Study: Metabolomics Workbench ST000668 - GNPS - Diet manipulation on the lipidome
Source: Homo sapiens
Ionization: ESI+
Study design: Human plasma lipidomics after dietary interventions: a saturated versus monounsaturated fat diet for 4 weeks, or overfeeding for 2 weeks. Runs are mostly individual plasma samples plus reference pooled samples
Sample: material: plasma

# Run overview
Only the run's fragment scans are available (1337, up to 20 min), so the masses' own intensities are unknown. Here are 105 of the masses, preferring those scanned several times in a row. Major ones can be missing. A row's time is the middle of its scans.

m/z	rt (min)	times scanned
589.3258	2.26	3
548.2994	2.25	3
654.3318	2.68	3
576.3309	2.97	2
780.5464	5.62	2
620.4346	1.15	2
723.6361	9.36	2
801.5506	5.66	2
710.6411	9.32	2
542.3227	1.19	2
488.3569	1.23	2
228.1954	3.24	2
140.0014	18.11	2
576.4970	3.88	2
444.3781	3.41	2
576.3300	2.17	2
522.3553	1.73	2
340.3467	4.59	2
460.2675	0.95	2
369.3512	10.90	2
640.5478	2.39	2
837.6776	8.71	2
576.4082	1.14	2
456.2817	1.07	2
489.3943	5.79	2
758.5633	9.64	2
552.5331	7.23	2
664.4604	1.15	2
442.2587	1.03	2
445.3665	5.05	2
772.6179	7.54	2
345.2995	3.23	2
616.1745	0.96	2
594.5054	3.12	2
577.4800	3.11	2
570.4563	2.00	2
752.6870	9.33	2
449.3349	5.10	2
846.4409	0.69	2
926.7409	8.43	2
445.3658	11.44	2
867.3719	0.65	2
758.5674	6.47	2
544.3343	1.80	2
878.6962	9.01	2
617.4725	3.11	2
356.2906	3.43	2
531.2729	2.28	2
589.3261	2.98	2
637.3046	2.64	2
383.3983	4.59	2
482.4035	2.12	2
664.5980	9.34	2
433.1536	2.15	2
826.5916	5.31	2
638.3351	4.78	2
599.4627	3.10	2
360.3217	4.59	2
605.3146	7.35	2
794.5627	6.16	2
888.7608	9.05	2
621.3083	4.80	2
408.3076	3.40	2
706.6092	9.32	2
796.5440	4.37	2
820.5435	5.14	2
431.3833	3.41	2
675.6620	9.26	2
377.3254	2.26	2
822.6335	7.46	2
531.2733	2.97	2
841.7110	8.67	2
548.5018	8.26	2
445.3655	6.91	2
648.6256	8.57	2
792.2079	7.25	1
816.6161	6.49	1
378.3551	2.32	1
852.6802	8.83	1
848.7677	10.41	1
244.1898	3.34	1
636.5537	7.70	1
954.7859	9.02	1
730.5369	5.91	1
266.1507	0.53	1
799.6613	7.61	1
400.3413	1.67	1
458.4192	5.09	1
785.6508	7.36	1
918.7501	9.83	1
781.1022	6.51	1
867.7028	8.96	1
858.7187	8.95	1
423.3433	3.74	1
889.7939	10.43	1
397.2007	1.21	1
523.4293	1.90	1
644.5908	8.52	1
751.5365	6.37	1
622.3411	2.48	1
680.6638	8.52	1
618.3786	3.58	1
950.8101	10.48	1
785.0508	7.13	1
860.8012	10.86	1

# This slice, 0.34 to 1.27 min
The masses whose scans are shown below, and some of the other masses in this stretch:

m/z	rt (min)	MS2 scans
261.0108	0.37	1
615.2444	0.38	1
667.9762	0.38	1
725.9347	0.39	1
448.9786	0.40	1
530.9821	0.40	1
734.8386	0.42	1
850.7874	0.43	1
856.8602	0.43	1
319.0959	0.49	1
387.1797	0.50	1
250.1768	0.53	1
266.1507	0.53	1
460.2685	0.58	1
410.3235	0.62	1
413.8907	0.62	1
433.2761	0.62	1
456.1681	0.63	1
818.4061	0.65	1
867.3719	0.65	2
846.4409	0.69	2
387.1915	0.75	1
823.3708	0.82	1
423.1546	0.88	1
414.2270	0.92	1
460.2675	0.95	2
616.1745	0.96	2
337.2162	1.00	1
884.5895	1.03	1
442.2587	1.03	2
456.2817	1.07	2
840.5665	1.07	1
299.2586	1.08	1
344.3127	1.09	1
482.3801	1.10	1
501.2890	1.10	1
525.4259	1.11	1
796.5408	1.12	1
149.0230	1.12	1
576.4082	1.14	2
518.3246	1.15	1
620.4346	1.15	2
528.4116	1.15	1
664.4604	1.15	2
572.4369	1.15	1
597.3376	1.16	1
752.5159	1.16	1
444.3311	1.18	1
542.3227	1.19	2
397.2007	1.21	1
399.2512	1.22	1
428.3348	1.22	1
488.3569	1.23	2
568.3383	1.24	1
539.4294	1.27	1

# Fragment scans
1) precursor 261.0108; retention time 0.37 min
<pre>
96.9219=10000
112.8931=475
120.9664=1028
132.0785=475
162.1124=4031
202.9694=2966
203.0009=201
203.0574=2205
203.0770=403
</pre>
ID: Reads as inorganic or metal-containing ion.

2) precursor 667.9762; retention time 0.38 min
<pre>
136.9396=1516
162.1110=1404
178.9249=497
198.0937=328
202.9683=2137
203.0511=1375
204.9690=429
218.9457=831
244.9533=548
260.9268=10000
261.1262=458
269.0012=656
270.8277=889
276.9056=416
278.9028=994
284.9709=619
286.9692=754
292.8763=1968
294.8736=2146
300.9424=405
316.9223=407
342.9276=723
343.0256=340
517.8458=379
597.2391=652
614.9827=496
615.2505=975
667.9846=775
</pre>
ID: Reads as inorganic or metal-containing ion.

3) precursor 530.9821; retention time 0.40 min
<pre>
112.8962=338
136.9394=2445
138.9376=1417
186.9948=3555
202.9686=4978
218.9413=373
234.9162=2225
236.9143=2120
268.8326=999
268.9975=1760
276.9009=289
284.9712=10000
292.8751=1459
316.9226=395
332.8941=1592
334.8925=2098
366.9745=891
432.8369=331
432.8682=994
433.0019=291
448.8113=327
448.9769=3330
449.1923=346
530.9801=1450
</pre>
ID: Reads as inorganic or metal-containing ion.

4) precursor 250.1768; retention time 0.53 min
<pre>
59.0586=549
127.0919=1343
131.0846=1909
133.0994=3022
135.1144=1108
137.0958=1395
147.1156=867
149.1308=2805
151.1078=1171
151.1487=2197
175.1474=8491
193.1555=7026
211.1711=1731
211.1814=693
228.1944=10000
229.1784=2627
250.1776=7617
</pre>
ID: Tentative composition C13H25NNaO2+. Another ion of the same compound would help confirm this.

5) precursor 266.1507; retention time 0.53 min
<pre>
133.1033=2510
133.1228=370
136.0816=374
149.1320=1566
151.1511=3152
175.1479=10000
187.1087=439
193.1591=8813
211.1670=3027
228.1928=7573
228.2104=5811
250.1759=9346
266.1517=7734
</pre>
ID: Tentative composition C13H25KNO2+. Another ion of the same compound would help confirm this. Some main peaks are unassigned, so the spectrum may be mixed.

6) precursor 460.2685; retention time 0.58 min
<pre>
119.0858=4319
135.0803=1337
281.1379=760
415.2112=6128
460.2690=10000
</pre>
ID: Losses from the precursor: C2H7N to 415.2112. Tentative composition C26H38NO6+.

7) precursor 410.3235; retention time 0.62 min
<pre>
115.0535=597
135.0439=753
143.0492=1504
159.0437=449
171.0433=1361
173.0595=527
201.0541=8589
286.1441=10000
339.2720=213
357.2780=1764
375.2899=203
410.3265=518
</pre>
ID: Tentative composition C24H44NO4+. This scan alone may not settle the call.

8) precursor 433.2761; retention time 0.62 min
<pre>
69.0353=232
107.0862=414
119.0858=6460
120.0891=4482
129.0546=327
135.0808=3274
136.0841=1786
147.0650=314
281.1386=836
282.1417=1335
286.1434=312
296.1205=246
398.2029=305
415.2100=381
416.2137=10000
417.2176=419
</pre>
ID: Small ions: 135.0808 C9H11O+, 119.0858 C9H11+.

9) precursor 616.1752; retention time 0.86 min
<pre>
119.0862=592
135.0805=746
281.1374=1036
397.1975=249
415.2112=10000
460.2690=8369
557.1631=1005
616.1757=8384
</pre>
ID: Small ions: 135.0805 C9H11O+, 119.0862 C9H11+.

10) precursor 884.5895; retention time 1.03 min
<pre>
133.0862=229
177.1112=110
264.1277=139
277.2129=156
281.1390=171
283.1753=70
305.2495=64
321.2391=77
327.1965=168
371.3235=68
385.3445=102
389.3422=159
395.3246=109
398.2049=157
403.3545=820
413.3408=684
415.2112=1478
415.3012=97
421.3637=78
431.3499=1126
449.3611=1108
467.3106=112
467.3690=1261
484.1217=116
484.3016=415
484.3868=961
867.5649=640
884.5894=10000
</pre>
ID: Losses from the precursor: NH3 to 867.5649. Small ions: 133.0862 C6H13O3+. Often a marker: 133.0862 (polyethylene glycol unit); isomers are possible.

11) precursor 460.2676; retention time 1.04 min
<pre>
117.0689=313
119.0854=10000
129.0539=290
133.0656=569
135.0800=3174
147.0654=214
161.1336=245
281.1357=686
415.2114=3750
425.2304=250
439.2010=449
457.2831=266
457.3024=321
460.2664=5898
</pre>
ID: Losses from the precursor: C2H7N to 415.2114. Tentative composition C26H38NO6+. This scan alone may not settle the call.

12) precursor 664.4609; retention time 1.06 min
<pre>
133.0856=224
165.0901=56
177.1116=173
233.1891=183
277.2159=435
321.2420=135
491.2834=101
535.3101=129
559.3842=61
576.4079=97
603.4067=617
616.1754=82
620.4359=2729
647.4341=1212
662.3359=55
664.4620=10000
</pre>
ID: Peaks explained: 647.4341 C34H63O11+, 620.4359 C32H62NO10+, 603.4067 C32H59O10+, 277.2159 C18H29O2+. Level 4: C34H66NO11+.

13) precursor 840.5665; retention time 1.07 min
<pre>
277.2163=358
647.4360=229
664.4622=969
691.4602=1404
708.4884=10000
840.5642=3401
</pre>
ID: Tentative composition C42H82NO15+. The call may need more than this one scan.

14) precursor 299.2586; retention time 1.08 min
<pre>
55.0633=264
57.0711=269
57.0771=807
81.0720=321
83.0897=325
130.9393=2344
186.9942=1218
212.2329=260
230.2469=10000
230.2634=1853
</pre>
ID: Tentative composition C18H35O3+. This scan alone may not settle the call. Some main peaks are unassigned, so the spectrum may be mixed.

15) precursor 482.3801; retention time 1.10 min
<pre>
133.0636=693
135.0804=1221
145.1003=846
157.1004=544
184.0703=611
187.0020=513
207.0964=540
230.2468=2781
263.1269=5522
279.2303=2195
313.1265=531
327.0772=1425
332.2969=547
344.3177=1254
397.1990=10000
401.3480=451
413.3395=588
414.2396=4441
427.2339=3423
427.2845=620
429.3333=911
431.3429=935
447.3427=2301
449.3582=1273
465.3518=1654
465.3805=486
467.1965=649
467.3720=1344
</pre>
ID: Losses from the precursor: H2O + NH3 to 447.3427. Small ions: 157.1004 C12H13+, 145.1003 C11H13+.

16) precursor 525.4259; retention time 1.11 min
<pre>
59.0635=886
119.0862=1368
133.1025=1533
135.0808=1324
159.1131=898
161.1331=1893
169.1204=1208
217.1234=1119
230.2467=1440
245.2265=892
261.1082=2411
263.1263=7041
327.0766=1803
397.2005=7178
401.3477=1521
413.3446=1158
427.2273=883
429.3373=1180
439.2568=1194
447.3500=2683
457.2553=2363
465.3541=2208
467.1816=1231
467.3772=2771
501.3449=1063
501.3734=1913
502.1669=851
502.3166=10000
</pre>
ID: Small ions: 161.1331 C12H17+, 135.0808 C9H11O+, 119.0862 C9H11+.

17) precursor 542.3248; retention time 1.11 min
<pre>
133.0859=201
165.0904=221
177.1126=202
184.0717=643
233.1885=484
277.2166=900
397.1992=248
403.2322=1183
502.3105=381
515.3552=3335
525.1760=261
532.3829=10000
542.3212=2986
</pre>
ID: Tentative composition C28H49NO7P+. This scan alone may not settle the call. Some main peaks are unassigned, so the spectrum may be mixed.

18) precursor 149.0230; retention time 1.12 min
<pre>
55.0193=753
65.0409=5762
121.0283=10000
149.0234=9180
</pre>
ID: Composition C8H5O3+; not identified further.

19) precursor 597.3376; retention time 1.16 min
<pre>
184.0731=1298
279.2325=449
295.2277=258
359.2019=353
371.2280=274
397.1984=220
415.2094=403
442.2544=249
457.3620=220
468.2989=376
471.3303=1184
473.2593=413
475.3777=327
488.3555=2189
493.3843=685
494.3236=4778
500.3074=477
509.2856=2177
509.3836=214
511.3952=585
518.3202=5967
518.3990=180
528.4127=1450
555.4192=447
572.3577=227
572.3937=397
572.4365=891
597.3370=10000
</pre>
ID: Peaks explained: 509.2856 C29H42NaO6+, 359.2019 C16H32NaO7+, 295.2277 C18H31O3+, 279.2325 C18H31O2+. Tentative composition C33H50NaO8+.

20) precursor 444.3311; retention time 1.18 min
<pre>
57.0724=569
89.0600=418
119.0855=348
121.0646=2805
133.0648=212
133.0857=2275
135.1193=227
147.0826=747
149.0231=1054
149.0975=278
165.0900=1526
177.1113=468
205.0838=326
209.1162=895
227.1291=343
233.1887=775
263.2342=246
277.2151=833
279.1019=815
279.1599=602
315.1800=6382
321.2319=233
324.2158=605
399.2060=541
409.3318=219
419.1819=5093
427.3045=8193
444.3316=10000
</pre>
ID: Composition C24H46NO6+; not identified further.

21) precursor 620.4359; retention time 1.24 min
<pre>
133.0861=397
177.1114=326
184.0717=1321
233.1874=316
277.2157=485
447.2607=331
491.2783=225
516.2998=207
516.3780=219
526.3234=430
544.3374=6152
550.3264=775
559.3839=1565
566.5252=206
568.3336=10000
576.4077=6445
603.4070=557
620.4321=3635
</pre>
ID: Tentative composition C32H62NO10+. This scan alone may not settle the call. Some main peaks are unassigned, so the spectrum may be mixed.

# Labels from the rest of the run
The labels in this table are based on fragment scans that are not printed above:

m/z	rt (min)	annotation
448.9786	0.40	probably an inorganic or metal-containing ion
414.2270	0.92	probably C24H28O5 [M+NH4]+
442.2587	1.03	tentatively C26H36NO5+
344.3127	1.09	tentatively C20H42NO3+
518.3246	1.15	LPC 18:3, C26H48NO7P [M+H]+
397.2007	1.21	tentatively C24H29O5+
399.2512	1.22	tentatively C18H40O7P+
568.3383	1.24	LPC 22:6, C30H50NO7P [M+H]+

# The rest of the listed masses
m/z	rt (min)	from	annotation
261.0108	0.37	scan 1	probably an inorganic or metal-containing ion
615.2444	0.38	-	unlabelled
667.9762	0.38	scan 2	probably an inorganic or metal-containing ion
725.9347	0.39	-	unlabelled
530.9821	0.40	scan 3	probably an inorganic or metal-containing ion
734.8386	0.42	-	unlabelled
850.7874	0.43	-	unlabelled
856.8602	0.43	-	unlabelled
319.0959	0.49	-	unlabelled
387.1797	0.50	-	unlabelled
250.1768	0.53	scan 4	tentatively C13H25NNaO2+
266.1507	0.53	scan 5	tentatively C13H25KNO2+ (the spectrum may be mixed)
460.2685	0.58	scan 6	tentatively C26H38NO6+
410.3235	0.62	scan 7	tentatively C24H44NO4+
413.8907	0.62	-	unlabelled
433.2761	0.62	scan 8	unlabelled
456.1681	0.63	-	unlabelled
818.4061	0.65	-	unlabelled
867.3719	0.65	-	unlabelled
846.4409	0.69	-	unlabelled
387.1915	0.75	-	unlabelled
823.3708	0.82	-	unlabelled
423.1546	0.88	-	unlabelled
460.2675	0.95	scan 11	tentatively C26H38NO6+
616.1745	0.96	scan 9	unlabelled
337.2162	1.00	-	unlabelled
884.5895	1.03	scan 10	unlabelled
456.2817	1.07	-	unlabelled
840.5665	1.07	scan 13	tentatively C42H82NO15+
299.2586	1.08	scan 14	tentatively C18H35O3+ (the spectrum may be mixed)
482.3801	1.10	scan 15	unlabelled
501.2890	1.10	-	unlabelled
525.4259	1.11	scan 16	unlabelled
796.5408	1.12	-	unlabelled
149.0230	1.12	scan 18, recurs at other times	C8H5O3+ (perhaps background, or a peak's tail)
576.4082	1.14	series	likely an ethoxylated polymer, in a series 44.026 Da apart in neutral mass
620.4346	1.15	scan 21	tentatively C32H62NO10+ (the spectrum may be mixed), in a PEG-type series, so probably a contaminant
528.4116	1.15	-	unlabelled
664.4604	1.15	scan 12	C34H66NO11+, in a PEG-type series, so probably a contaminant
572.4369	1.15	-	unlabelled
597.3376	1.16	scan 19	tentatively C33H50NaO8+
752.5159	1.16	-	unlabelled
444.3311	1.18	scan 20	C24H46NO6+, in a PEG-type series, so probably a contaminant
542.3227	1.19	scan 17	tentatively C28H49NO7P+ (the spectrum may be mixed)
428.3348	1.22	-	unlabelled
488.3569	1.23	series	likely an ethoxylated polymer, in a series 44.026 Da apart in neutral mass
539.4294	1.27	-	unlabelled